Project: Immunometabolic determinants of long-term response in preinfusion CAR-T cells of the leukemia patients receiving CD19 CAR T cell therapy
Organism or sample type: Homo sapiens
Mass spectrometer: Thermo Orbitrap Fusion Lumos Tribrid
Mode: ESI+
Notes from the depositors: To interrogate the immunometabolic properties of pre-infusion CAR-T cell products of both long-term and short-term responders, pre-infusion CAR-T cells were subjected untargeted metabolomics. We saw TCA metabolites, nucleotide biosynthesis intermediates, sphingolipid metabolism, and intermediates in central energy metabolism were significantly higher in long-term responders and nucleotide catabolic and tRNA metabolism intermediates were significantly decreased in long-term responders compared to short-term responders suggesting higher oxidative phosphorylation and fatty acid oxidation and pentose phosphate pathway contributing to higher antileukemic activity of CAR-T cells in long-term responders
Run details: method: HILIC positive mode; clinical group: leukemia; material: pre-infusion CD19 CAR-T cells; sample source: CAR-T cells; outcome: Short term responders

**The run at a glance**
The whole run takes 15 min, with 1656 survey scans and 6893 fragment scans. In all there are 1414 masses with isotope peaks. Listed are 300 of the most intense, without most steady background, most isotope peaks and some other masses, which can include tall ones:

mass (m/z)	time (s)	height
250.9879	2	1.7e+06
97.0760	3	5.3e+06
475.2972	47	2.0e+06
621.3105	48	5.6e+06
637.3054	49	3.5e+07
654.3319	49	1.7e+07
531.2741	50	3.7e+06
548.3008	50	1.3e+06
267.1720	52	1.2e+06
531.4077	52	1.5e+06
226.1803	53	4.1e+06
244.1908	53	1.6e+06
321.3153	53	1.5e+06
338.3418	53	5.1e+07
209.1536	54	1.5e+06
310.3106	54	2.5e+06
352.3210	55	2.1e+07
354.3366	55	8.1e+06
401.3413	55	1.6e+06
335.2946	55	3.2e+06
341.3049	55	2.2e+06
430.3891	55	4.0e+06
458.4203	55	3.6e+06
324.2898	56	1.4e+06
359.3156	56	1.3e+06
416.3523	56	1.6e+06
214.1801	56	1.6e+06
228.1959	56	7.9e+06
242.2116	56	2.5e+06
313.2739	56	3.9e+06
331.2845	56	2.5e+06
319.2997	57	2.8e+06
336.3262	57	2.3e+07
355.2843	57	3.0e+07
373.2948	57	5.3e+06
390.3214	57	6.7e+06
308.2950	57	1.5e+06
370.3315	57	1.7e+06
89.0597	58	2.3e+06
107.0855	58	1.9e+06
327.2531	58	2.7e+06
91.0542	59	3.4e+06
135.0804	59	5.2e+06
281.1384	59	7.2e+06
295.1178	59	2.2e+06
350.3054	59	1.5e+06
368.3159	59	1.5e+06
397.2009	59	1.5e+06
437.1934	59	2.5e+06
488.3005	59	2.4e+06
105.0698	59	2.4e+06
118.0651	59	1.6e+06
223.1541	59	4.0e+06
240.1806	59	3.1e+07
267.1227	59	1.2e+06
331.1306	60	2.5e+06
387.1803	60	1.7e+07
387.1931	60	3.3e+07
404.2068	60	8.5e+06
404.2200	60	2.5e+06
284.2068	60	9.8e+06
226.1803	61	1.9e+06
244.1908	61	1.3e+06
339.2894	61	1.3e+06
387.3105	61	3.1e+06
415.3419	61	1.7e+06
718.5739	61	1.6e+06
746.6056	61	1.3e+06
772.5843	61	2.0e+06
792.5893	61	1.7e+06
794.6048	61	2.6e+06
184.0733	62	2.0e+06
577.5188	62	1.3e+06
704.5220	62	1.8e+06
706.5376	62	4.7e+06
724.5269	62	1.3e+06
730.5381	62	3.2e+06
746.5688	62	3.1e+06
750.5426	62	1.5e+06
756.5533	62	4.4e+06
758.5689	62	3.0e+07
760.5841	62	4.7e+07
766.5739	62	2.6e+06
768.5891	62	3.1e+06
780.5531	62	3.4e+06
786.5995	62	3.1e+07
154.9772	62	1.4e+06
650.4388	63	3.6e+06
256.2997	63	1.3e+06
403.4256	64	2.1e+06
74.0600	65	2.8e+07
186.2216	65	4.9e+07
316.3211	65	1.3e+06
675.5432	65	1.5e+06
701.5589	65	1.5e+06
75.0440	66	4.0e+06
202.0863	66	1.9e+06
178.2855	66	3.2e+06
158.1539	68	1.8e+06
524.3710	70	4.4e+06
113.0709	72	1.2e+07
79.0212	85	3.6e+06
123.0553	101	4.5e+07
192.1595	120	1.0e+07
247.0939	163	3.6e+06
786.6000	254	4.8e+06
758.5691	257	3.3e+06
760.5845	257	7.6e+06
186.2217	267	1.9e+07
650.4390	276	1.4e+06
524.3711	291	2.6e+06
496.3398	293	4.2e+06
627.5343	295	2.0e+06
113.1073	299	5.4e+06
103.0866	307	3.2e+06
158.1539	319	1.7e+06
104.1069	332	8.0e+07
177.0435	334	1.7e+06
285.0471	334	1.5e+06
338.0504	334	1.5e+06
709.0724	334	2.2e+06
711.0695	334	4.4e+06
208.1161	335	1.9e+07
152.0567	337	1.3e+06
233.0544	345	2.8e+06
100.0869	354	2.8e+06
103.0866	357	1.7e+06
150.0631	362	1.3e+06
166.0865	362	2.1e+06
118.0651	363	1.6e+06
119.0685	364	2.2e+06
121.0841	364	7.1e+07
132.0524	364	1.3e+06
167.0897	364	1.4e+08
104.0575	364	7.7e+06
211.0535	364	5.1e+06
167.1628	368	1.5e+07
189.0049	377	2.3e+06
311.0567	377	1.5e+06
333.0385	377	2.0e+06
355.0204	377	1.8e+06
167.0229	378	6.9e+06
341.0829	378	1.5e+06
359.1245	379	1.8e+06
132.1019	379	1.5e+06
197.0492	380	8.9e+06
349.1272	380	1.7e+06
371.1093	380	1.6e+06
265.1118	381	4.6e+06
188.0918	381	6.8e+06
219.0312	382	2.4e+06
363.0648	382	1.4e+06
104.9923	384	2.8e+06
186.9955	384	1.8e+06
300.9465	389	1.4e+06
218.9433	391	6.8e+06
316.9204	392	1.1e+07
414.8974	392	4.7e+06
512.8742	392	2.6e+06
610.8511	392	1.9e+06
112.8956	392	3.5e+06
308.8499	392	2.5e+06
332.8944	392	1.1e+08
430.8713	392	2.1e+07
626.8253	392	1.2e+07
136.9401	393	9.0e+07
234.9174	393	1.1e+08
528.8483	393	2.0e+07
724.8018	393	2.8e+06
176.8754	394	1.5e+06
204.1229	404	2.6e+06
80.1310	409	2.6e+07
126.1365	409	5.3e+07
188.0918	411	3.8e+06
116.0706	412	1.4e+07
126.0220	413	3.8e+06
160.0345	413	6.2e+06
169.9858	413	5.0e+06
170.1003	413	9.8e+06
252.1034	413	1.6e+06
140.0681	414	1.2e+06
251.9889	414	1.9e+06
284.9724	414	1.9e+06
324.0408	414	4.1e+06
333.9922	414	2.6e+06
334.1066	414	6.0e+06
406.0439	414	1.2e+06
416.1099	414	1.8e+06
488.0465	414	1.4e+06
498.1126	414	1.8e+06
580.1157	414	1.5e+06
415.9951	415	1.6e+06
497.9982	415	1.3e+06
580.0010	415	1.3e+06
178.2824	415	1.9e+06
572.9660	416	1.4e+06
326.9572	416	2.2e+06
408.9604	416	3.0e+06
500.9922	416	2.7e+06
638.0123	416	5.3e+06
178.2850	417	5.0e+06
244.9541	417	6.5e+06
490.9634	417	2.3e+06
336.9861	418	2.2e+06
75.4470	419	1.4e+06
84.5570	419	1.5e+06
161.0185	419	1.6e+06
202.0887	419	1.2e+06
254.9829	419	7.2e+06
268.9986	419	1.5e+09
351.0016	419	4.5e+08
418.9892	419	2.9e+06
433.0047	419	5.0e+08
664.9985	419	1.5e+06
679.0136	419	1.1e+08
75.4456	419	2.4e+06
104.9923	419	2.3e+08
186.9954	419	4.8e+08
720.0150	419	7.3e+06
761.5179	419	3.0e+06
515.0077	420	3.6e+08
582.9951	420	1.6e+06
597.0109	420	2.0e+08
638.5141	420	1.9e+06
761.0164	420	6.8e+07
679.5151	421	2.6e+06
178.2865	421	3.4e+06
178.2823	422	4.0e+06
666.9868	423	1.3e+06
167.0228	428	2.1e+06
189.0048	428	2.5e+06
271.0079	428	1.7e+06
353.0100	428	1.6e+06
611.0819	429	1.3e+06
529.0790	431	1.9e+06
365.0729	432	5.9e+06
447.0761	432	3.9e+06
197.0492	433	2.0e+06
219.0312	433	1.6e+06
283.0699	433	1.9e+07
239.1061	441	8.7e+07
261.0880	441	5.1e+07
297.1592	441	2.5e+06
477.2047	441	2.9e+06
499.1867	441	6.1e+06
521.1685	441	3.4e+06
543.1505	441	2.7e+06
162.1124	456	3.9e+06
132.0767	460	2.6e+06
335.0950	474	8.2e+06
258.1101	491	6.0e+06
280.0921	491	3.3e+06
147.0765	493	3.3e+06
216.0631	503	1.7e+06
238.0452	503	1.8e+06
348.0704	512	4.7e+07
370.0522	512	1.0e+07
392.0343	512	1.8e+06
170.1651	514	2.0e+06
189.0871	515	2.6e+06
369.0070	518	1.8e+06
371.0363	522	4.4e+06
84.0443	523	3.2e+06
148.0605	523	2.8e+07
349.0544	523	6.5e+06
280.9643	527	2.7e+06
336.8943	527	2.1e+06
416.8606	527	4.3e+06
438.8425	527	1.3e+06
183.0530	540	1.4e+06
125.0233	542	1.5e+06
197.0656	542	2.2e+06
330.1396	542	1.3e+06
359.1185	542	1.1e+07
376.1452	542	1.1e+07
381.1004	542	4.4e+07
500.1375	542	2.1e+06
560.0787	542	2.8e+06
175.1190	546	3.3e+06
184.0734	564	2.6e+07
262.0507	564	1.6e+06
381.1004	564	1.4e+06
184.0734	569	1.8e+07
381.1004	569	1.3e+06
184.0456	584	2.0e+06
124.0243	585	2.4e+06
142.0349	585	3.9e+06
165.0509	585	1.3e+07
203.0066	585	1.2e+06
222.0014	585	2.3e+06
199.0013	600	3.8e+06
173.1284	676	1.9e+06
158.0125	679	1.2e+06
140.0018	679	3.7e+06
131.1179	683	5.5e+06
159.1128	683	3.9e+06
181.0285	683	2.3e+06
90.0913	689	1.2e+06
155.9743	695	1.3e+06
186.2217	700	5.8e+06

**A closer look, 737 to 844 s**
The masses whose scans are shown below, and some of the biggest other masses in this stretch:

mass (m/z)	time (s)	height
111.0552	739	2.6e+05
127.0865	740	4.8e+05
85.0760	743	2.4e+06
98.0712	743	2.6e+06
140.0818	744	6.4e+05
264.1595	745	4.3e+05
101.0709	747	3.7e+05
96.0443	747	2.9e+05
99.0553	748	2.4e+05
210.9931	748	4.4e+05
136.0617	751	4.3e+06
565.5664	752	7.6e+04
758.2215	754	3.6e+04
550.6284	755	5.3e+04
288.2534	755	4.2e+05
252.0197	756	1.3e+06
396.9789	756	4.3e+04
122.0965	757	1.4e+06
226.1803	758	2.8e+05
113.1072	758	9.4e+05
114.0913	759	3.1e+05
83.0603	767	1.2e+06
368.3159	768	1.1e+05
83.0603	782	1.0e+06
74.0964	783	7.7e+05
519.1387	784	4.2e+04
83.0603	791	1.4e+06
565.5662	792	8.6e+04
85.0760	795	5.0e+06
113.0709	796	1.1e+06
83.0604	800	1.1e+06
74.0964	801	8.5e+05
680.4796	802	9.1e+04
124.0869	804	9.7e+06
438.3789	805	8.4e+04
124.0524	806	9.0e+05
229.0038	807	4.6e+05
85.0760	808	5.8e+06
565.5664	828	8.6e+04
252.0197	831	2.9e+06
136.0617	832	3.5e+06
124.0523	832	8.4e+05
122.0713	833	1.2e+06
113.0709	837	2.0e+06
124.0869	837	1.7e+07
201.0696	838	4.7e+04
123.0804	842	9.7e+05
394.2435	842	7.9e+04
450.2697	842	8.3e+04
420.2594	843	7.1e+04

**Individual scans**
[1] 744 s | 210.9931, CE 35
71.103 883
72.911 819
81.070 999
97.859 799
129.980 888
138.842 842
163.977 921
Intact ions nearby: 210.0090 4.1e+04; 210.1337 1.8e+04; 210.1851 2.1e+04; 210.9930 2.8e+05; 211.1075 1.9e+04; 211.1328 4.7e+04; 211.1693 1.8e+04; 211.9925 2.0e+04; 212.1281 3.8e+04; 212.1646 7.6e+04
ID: Reads as inorganic or metal-containing ion. Confidence 0.65.

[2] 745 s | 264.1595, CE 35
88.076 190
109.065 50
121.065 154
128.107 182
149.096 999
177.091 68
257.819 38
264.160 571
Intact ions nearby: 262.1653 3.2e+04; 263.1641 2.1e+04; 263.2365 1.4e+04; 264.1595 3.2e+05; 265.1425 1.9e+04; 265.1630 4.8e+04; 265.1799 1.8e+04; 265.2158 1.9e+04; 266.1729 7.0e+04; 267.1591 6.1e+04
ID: The ion is C15H22NO3+. Confidence 1.00.
Peak formulas, by exact mass:
  88.076 C4H10NO+ loss of C11H12O2
  109.065 C7H9O+ loss of C8H13NO2
  121.065 C8H9O+ loss of C7H13NO2
  128.107 C7H14NO+ loss of C8H8O2
  149.096 C10H13O+ loss of C5H9NO2
  177.091 C11H13O2+ loss of C4H9NO
  264.160 C15H22NO3+ precursor

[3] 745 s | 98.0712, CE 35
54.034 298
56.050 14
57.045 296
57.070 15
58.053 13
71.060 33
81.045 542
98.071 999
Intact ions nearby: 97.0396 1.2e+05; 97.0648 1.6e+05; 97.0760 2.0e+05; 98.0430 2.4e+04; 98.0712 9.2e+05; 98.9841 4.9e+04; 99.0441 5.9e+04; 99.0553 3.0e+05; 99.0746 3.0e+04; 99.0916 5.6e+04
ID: The ion is C4H8N3+. Confidence 1.00.
Peak formulas, by exact mass:
  54.034 C3H4N+ loss of CH4N2
  57.045 C2H5N2+ loss of C2H3N
  71.060 C3H7N2+ loss of HCN
  81.045 C4H5N2+ loss of NH3
  98.071 C4H8N3+ precursor

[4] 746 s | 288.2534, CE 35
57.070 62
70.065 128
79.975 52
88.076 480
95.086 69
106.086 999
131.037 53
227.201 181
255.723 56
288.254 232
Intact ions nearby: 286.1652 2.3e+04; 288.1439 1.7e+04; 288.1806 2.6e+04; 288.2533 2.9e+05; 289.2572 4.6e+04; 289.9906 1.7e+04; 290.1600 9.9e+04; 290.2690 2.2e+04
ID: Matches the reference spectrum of Lauryl diethanolamide. Formula C16H33NO3, ion [M+H]+, structure N(CCO)(CCO)C(=O)CCCCCCCCCCC. Chain isomers are possible.
Peak formulas, by exact mass:
  57.070 C4H9+
  70.065 C4H8N+
  88.076 C4H10NO+
  95.086 C7H11+
  106.086 C4H12NO2+ loss of C12H22O
  227.201 C14H27O2+ loss of C2H7NO
  288.254 C16H34NO3+ precursor

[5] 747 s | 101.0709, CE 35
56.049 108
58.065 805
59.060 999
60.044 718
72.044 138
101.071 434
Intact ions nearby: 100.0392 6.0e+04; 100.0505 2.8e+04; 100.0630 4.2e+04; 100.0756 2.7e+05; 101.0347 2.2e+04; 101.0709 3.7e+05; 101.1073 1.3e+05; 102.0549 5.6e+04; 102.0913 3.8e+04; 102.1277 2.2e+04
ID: The ion is C4H9N2O+. Confidence 1.00.
Peak formulas, by exact mass:
  56.049 C3H6N+ loss of CH3NO
  58.065 C3H8N+ loss of HNCO
  59.060 C2H7N2+ loss of C2H2O
  60.044 C2H6NO+ loss of C2H3N
  72.044 C3H6NO+ loss of CH3N
  101.071 C4H9N2O+ precursor

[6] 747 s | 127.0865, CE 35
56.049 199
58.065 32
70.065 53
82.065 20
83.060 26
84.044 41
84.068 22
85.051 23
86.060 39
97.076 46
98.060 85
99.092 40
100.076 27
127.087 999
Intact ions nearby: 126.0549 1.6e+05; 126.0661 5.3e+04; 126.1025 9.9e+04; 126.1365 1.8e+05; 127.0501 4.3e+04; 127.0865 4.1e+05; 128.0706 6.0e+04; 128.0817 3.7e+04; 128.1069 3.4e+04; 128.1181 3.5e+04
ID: The ion is C6H11N2O+. Confidence 1.00.
Peak formulas, by exact mass:
  56.049 C3H6N+ loss of C3H5NO
  58.065 C3H8N+ loss of C3H3NO
  70.065 C4H8N+ loss of C2H3NO
  82.065 C5H8N+ loss of CH3NO
  83.060 C4H7N2+ loss of C2H4O
  84.044 C4H6NO+ loss of C2H5N
  86.060 C4H8NO+ loss of C2H3N
  97.076 C5H9N2+ loss of CH2O
  98.060 C5H8NO+ loss of CH3N
  99.092 C5H11N2+ loss of CO
  100.076 C5H10NO+ loss of HCN
  127.087 C6H11N2O+ precursor

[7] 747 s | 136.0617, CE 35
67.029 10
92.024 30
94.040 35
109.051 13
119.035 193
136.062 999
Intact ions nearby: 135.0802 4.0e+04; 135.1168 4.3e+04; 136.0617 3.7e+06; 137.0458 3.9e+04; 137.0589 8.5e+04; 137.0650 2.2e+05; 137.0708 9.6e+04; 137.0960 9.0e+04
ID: [M+H]+ of Adenine (C5H5N5); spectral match. Nc1ncnc2[nH]cnc12.
Peak formulas, by exact mass:
  67.029 C3H3N2+ loss of C2H3N3
  92.024 C4H2N3+ loss of CH4N2
  94.040 C4H4N3+ loss of CH2N2
  109.051 C4H5N4+ loss of HCN
  119.035 C5H3N4+ loss of NH3
  136.062 C5H6N5+ precursor

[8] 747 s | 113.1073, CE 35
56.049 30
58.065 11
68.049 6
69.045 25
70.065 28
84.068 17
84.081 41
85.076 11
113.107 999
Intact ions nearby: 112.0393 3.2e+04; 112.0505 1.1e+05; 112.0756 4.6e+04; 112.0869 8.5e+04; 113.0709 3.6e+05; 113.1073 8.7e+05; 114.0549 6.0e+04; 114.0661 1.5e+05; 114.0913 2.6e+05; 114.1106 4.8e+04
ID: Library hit: 1,4-Diazabicyclo[2.2.2]octane; C6H12N2; [M+H]+; N12CCN(CC1)CC2.
Peak formulas, by exact mass:
  56.049 C3H6N+ loss of C3H7N
  58.065 C3H8N+ loss of C3H5N
  70.065 C4H8N+ loss of C2H5N
  84.081 C5H10N+ loss of CH3N
  113.107 C6H13N2+ precursor

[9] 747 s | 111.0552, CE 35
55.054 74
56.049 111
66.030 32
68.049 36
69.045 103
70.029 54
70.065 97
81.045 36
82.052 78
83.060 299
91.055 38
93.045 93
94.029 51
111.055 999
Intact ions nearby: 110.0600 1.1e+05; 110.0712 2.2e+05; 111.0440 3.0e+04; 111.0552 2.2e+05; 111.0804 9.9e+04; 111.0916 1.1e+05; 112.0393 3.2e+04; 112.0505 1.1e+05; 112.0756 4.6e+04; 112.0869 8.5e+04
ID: Likely formula C5H6N2O ([M+H]+, ion C5H7N2O+). Confidence 0.97.
Peak formulas, by exact mass:
  55.054 C4H7+ loss of CN2O
  56.049 C3H6N+ loss of C2HNO
  68.049 C4H6N+ loss of HNCO
  69.045 C3H5N2+ loss of C2H2O
  70.029 C3H4NO+ loss of C2H3N
  81.045 C4H5N2+ loss of CH2O
  83.060 C4H7N2+ loss of CO
  93.045 C5H5N2+ loss of H2O
  94.029 C5H4NO+ loss of NH3
  111.055 C5H7N2O+ precursor
Structure candidates for C5H6N2O [M+H]+, most likely first:
  1-(1H-imidazol-5-yl)ethanone, CC(=O)c1cnc[nH]1: 6%
  4-methylpyrimidin-2-ol, Cc1ccnc(=O)[nH]1: 4%
  4-amino-1H-pyridin-2-one, Nc1cc[nH]c(=O)c1: 3%
  1,2-diazabicyclo[3.2.0]hept-3-en-6-one, O=C1CN2NC=CC12: 3%
  other: 84%

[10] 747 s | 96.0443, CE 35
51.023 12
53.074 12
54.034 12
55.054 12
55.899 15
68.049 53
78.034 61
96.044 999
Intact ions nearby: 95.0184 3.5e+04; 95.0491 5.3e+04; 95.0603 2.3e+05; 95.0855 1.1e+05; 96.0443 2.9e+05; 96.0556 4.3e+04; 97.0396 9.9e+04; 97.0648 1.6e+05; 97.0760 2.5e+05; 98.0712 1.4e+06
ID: The ion is C5H6NO+. May be an in-source fragment. Confidence 1.00.
Peak formulas, by exact mass:
  51.023 C4H3+ loss of CH3NO
  54.034 C3H4N+ loss of C2H2O
  68.049 C4H6N+ loss of CO
  78.034 C5H4N+ loss of H2O
  96.044 C5H6NO+ precursor

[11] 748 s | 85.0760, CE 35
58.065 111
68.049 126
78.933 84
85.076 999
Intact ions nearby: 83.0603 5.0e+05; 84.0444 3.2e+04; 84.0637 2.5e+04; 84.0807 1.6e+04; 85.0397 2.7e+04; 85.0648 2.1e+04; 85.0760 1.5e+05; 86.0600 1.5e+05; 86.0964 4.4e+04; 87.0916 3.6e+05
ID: The ion is C4H9N2+. May be an in-source fragment. Confidence 0.99.
Peak formulas, by exact mass:
  58.065 C3H8N+ loss of HCN
  68.049 C4H6N+ loss of NH3
  85.076 C4H9N2+ precursor

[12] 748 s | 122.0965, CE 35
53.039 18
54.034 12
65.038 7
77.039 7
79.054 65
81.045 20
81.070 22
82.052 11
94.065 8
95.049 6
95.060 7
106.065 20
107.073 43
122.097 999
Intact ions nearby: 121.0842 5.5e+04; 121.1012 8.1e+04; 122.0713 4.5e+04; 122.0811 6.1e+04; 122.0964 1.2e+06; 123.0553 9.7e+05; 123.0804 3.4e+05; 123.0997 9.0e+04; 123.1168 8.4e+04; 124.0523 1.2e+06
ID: The ion is C8H12N+. Confidence 1.00.
Peak formulas, by exact mass:
  53.039 C4H5+ loss of C4H7N
  54.034 C3H4N+ loss of C5H8
  65.038 C5H5+ loss of C3H7N
  77.039 C6H5+ loss of C2H7N
  79.054 C6H7+ loss of C2H5N
  81.070 C6H9+ loss of C2H3N
  94.065 C6H8N+ loss of C2H4
  106.065 C7H8N+ loss of CH4
  107.073 C7H9N+•
  122.097 C8H12N+ precursor

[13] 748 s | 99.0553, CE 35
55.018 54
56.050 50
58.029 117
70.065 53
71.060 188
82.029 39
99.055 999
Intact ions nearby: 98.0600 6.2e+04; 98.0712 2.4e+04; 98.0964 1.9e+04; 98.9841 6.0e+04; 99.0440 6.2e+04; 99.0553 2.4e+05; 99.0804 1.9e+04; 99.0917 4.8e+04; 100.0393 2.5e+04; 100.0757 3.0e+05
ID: The ion is C4H7N2O+. Confidence 1.00.
Peak formulas, by exact mass:
  55.018 C3H3O+ loss of CH4N2
  56.050 C3H6N+ loss of HNCO
  58.029 C2H4NO+ loss of C2H3N
  71.060 C3H7N2+ loss of CO
  82.029 C4H4NO+ loss of NH3
  99.055 C4H7N2O+ precursor

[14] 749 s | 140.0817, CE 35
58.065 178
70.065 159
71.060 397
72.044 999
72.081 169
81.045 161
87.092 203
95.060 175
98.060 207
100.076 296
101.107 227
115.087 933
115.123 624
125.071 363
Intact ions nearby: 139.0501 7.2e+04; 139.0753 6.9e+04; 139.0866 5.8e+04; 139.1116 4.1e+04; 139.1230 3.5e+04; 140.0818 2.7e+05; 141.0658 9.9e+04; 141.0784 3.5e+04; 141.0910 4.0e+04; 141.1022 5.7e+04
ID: The ion is C6H10N3O+. Confidence 0.91.
Peak formulas, by exact mass:
  58.065 C3H8N+ loss of C3H2N2O
  70.065 C4H8N+ loss of C2H2N2O
  71.060 C3H7N2+ loss of C3H3NO
  72.044 C3H6NO+ loss of C3H4N2
  72.081 C4H10N+ loss of C2N2O
  81.045 C4H5N2+ loss of C2H5NO
  95.060 C5H7N2+ loss of CH3NO
  98.060 C5H8NO+ loss of CH2N2
  100.076 C5H10NO+ loss of CN2

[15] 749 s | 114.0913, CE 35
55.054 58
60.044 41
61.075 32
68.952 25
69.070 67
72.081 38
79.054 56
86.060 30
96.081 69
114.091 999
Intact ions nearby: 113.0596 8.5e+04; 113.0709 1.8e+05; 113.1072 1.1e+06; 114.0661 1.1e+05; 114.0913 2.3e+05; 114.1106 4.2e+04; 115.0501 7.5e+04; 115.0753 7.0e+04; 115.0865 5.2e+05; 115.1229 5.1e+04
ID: The ion is C6H12NO+. Confidence 1.00.
Peak formulas, by exact mass:
  55.054 C4H7+ loss of C2H5NO
  60.044 C2H6NO+ loss of C4H6
  69.070 C5H9+ loss of CH3NO
  72.081 C4H10N+ loss of C2H2O
  79.054 C6H7+ loss of H2O + NH3
  86.060 C4H8NO+ loss of C2H4
  96.081 C6H10N+ loss of H2O
  114.091 C6H12NO+ precursor

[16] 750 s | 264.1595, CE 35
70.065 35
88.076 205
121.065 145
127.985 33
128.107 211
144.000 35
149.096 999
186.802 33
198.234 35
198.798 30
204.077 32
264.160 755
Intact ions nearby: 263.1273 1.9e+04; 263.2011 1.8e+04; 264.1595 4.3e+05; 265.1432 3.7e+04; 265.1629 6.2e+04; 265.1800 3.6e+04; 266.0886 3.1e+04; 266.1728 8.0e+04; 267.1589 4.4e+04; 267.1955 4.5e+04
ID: The ion is C15H22NO3+. Confidence 1.00.
Peak formulas, by exact mass:
  88.076 C4H10NO+ loss of C11H12O2
  121.065 C8H9O+ loss of C7H13NO2
  128.107 C7H14NO+ loss of C8H8O2
  149.096 C10H13O+ loss of C5H9NO2
  264.160 C15H22NO3+ precursor

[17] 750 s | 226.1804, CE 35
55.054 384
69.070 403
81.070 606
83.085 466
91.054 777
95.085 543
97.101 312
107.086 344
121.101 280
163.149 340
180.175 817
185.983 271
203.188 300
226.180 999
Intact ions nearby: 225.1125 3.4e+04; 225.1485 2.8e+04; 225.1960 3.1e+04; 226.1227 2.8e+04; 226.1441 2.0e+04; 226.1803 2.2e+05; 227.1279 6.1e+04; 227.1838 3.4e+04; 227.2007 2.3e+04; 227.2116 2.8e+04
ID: The ion is C13H24NO2+. Confidence 1.00.
Peak formulas, by exact mass:
  55.054 C4H7+ loss of C9H17NO2
  69.070 C5H9+ loss of C8H15NO2
  81.070 C6H9+ loss of C7H15NO2
  83.085 C6H11+ loss of C7H13NO2
  91.054 C7H7+
  95.085 C7H11+ loss of C6H13NO2
  97.101 C7H13+ loss of C6H11NO2
  107.086 C8H11+ loss of C5H13NO2
  121.101 C9H13+ loss of C4H11NO2
  163.149 C12H19+ loss of CH5NO2
  180.175 C12H22N+ loss of CH2O2
  226.180 C13H24NO2+ precursor

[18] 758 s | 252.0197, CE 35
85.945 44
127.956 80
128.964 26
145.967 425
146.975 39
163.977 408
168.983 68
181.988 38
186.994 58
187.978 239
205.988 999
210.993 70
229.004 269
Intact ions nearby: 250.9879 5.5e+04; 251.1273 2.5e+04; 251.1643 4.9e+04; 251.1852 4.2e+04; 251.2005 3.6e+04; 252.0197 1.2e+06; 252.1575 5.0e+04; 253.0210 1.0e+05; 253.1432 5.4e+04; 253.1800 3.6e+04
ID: Reads as inorganic or metal-containing ion. Confidence 0.80.

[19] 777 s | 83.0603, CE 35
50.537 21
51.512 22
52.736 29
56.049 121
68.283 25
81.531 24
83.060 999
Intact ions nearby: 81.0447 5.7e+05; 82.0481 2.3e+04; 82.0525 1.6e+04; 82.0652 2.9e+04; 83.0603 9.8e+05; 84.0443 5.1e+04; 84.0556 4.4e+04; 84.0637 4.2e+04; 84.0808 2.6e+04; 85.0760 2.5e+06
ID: The ion is C4H7N2+. A better scan would help confirm this.

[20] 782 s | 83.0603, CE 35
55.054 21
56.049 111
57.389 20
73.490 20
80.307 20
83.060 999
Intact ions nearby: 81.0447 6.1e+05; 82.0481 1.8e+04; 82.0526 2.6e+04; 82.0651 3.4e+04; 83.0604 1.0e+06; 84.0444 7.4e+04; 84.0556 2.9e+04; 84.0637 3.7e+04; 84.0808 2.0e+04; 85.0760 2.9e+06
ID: Likely formula C4H6N2 ([M+H]+, ion C4H7N2+). A better scan would help confirm this. Confidence 0.86.
Peak formulas, by exact mass:
  56.049 C3H6N+ loss of HCN
  83.060 C4H7N2+ precursor
Structure candidates for C4H6N2 [M+H]+, most likely first:
  Fomepizole, Cc1cn[nH]c1: 31%
  4-methylimidazole, Cc1cnc[nH]1: 5%
  N-methylpyrazole, Cn1cccn1: 3%
  5-methyl-1H-pyrazole, Cc1ccn[nH]1: 3%
  1-Methylimidazole, Cn1ccnc1: 3%
  other: 55%

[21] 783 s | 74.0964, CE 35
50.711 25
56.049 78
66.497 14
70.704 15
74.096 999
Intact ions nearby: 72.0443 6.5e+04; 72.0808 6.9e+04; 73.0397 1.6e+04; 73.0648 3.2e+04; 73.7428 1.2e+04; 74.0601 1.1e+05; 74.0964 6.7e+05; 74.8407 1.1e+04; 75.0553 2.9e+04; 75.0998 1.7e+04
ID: Best ion formula, uncertain: C4H12N+. A better scan would help confirm this.

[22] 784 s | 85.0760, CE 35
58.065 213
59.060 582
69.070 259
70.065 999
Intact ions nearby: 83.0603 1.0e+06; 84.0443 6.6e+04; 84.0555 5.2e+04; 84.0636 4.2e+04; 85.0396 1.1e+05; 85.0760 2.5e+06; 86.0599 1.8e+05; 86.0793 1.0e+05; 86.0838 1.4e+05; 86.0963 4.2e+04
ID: The ion is C4H9N2+.

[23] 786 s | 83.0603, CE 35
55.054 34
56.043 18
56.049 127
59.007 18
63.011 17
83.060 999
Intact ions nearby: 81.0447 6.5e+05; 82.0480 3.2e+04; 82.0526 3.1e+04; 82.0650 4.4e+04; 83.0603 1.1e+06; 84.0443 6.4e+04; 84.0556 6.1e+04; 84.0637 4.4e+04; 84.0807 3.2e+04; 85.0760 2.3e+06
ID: Likely formula C4H6N2 ([M+H]+, ion C4H7N2+). Confidence 0.86.
Peak formulas, by exact mass:
  56.049 C3H6N+ loss of HCN
  83.060 C4H7N2+ precursor
Structure candidates for C4H6N2 [M+H]+, most likely first:
  Fomepizole, Cc1cn[nH]c1: 17%
  1-Methylimidazole, Cn1ccnc1: 6%
  4-methylimidazole, Cc1cnc[nH]1: 4%
  other: 73%

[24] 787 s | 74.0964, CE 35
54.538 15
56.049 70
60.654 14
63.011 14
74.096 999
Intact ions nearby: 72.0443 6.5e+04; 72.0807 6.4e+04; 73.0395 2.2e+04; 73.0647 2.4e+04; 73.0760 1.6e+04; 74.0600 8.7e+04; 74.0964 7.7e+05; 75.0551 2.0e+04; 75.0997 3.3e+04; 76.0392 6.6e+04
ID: Best ion formula, uncertain: C4H12N+. A better scan would help confirm this.

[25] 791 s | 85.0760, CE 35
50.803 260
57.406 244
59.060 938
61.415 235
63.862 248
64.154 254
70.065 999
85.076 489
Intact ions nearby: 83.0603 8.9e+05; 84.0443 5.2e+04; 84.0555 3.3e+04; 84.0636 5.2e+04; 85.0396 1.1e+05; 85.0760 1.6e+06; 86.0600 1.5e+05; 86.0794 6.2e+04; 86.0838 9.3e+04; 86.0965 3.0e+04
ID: The ion is C4H9N2+.

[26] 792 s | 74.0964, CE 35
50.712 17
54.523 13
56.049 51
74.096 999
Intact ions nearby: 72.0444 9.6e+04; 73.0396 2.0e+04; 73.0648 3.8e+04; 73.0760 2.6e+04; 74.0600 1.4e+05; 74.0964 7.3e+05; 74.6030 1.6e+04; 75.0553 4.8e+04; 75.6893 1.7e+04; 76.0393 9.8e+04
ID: Best ion formula, uncertain: C4H12N+. A better scan would help confirm this.

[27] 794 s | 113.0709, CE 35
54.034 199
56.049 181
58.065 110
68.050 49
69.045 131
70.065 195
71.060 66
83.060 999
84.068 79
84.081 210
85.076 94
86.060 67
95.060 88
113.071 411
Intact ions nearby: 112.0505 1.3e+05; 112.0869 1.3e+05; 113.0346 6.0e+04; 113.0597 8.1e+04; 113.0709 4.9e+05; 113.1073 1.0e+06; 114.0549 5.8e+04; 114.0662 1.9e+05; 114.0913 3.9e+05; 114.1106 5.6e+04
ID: Likely formula C5H8N2O ([M+H]+, ion C5H9N2O+). Confidence 0.84. The spectrum may be mixed.
Peak formulas, by exact mass:
  54.034 C3H4N+ loss of C2H5NO
  56.049 C3H6N+ loss of C2H3NO
  58.065 C3H8N+ loss of C2HNO
  68.050 C4H6N+ loss of CH3NO
  69.045 C3H5N2+ loss of C2H4O
  70.065 C4H8N+ loss of HNCO
  71.060 C3H7N2+ loss of C2H2O
  83.060 C4H7N2+ loss of CH2O
  85.076 C4H9N2+ loss of CO
  86.060 C4H8NO+ loss of HCN
  95.060 C5H7N2+ loss of H2O
  113.071 C5H9N2O+ precursor

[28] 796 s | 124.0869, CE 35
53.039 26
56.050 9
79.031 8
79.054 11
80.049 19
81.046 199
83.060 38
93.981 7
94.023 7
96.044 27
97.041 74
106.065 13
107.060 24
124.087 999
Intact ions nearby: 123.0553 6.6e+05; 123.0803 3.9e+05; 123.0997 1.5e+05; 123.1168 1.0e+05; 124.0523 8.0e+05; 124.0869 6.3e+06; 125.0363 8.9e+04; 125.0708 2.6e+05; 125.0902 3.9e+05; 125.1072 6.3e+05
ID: Likely formula C6H9N3 ([M+H]+, ion C6H10N3+).

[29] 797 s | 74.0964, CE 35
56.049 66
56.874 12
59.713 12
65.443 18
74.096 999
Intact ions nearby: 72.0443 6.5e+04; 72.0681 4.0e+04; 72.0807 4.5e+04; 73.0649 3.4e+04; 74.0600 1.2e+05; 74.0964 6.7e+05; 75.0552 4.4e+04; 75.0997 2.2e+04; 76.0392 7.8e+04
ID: Best ion formula, uncertain: C4H12N+. A better scan would help confirm this.

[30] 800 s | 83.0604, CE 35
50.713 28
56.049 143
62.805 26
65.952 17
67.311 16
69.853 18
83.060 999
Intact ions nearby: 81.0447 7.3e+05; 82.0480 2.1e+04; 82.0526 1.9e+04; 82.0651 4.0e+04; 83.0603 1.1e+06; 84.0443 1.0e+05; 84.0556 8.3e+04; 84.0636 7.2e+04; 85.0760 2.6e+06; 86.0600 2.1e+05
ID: Likely formula C4H6N2 ([M+H]+, ion C4H7N2+). A better scan would help confirm this. Confidence 0.91.
Peak formulas, by exact mass:
  56.049 C3H6N+ loss of HCN
  83.060 C4H7N2+ precursor
Structure candidates for C4H6N2 [M+H]+, most likely first:
  1-Methylimidazole, Cn1ccnc1: 31%
  4-methylimidazole, Cc1cnc[nH]1: 13%
  Fomepizole, Cc1cn[nH]c1: 5%
  2-Methylimidazole, Cc1ncc[nH]1: 5%
  other: 46%

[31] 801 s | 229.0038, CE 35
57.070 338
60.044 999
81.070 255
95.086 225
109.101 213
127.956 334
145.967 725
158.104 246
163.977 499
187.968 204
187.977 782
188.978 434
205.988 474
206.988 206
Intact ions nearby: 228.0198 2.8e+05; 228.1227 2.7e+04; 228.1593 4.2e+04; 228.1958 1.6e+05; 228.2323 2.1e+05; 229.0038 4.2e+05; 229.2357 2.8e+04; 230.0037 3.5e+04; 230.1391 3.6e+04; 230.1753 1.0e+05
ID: Unassigned.

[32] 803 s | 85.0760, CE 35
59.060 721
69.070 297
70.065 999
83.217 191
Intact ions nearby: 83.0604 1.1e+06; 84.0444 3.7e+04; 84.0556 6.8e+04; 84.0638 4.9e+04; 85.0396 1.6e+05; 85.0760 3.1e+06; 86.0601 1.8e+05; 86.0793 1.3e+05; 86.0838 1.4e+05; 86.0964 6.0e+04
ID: The ion is C4H9N2+. May be an in-source fragment.

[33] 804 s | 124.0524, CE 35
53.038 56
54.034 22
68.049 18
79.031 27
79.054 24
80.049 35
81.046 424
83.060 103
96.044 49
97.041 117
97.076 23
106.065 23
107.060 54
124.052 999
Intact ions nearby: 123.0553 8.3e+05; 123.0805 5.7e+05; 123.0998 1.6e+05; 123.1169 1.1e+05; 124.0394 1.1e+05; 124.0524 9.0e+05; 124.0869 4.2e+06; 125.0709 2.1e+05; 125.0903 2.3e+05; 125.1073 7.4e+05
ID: Losses from the precursor: HNCO to 81.046. Small ions: 80.049 C5H6N+, 79.054 C6H7+, 54.034 C3H4N+, 53.038 C4H5+. The spectrum may be mixed.

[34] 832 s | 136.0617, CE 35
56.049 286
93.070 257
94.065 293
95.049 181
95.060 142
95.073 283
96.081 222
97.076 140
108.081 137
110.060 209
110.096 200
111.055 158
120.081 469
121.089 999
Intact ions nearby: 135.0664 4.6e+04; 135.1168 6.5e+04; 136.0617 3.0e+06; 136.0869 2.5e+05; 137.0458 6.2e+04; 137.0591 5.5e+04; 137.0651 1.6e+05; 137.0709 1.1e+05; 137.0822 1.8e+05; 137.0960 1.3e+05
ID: The ion is C5H6N5+. A better scan would help confirm this. Much of the strong signal is not assigned to this ion.

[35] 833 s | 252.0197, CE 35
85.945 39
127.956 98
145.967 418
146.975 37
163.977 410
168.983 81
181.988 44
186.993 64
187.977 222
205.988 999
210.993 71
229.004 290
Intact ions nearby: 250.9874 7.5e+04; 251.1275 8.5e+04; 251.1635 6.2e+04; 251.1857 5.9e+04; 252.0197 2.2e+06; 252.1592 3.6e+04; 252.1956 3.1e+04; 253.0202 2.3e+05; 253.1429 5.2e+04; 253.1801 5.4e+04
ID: Reads as inorganic or metal-containing ion. Confidence 0.80.

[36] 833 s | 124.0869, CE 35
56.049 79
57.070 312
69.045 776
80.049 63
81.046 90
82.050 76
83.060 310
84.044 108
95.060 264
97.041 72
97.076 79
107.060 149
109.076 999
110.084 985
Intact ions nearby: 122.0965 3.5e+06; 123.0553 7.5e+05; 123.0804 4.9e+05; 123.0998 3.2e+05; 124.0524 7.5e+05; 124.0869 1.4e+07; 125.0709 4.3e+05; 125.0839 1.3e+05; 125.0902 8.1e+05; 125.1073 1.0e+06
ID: The ion is C6H10N3+.

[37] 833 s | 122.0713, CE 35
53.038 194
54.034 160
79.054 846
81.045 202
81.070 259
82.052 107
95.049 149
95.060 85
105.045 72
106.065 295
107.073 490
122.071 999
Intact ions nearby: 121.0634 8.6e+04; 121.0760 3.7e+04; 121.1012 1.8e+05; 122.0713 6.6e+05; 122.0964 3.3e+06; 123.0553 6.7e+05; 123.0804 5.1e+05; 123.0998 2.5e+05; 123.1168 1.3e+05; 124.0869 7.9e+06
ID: Likely formula C6H7N3 ([M+H]+, ion C6H8N3+). The spectrum may be mixed.

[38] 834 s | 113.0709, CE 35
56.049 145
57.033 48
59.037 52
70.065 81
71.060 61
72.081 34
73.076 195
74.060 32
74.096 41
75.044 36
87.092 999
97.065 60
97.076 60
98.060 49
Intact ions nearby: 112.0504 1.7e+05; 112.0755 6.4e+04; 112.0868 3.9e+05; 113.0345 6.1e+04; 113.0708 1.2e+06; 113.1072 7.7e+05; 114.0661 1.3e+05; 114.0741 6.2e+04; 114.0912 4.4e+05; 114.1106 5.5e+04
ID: Best ion formula, uncertain: C5H9N2O+. Much of the strong signal is not assigned to this ion.

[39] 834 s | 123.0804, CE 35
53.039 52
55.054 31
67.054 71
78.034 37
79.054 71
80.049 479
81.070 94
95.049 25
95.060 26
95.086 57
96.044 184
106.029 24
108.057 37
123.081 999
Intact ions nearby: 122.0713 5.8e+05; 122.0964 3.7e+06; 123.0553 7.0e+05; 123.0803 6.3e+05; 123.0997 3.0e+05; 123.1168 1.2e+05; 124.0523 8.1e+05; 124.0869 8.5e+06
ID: Best ion formula, uncertain: C8H11O+. This spectrum alone may not be enough to confirm it. The spectrum may be mixed.

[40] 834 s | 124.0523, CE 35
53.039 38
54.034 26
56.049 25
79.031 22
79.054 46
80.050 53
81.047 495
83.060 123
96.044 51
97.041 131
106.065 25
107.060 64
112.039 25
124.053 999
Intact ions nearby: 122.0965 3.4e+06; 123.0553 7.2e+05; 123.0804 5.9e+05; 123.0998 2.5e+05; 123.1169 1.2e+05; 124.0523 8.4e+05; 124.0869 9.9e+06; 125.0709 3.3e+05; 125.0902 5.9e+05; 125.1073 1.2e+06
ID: Losses from the precursor: HNCO to 81.047. Small ions: 96.044 C5H6NO+, 80.050 C5H6N+, 79.054 C6H7+, 56.049 C3H6N+, 54.034 C3H4N+, 53.039 C4H5+. Ranked ion formulas (unconfirmed): C3H11NO2P+, score 0.10. The spectrum may be mixed.

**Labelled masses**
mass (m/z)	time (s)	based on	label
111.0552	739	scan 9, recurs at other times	probably C5H6N2O [M+H]+ (perhaps background, or a peak's tail)
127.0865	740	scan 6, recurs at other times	C6H11N2O+ (perhaps background, or a peak's tail)
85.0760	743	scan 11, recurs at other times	C4H9N2+ (perhaps background, or a peak's tail)
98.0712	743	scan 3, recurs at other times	C4H8N3+ (perhaps background, or a peak's tail)
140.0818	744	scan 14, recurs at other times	C6H10N3O+ (perhaps background, or a peak's tail)
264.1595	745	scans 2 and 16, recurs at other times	C15H22NO3+ (perhaps background, or a peak's tail)
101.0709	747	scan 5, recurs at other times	C4H9N2O+ (perhaps background, or a peak's tail)
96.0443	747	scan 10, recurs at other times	C5H6NO+ (perhaps background, or a peak's tail)
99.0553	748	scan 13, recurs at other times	C4H7N2O+ (perhaps background, or a peak's tail)
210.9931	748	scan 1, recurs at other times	probably an inorganic or metal-containing ion (perhaps background, or a peak's tail)
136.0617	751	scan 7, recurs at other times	putatively Adenine, C5H5N5 [M+H]+ (perhaps background, or a peak's tail)
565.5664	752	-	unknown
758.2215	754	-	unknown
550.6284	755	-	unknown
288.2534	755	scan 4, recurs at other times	putatively Lauryl diethanolamide or an isomer, C16H33NO3 [M+H]+, usually a lab contaminant (perhaps background, or a peak's tail)
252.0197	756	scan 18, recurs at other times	probably an inorganic or metal-containing ion (perhaps background, or a peak's tail)
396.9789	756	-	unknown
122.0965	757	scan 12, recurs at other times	C8H12N+ (perhaps background, or a peak's tail)
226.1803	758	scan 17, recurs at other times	C13H24NO2+ (perhaps background, or a peak's tail)
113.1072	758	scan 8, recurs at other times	putatively 1,4-Diazabicyclo[2.2.2]octane, C6H12N2 [M+H]+, usually a lab contaminant (perhaps background, or a peak's tail)
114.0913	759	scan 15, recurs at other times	C6H12NO+ (perhaps background, or a peak's tail)
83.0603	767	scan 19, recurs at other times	probably C4H7N2+ (perhaps background, or a peak's tail)
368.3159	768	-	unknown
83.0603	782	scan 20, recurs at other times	probably C4H6N2 [M+H]+ (perhaps background, or a peak's tail)
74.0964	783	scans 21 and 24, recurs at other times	tentatively C4H12N+ (perhaps background, or a peak's tail)
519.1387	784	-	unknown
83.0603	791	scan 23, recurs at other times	probably C4H6N2 [M+H]+ (perhaps background, or a peak's tail)
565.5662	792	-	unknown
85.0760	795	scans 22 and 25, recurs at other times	probably C4H9N2+ (perhaps background, or a peak's tail)
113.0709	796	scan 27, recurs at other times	probably C5H8N2O [M+H]+ (the spectrum may be mixed) (perhaps background, or a peak's tail)
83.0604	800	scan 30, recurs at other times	probably C4H6N2 [M+H]+ (perhaps background, or a peak's tail)
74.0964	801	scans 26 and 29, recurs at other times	tentatively C4H12N+ (perhaps background, or a peak's tail)
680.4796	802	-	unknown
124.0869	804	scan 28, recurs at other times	probably C6H9N3 [M+H]+ (perhaps background, or a peak's tail)
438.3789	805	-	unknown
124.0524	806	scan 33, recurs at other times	unknown (perhaps background, or a peak's tail)
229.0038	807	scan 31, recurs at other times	unknown (perhaps background, or a peak's tail)
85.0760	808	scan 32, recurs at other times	probably C4H9N2+ (perhaps background, or a peak's tail)
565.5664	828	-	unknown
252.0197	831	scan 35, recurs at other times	probably an inorganic or metal-containing ion (perhaps background, or a peak's tail)
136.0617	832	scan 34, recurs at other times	probably C5H6N5+ (the spectrum may be mixed) (perhaps background, or a peak's tail)
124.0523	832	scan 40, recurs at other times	unknown (perhaps background, or a peak's tail)
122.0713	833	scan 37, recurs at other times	probably C6H7N3 [M+H]+ (the spectrum may be mixed) (perhaps background, or a peak's tail)
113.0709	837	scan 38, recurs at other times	tentatively C5H9N2O+ (the spectrum may be mixed) (perhaps background, or a peak's tail)
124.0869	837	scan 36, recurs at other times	probably C6H10N3+ (perhaps background, or a peak's tail)
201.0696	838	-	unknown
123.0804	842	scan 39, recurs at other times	tentatively C8H11O+ (the spectrum may be mixed) (perhaps background, or a peak's tail)
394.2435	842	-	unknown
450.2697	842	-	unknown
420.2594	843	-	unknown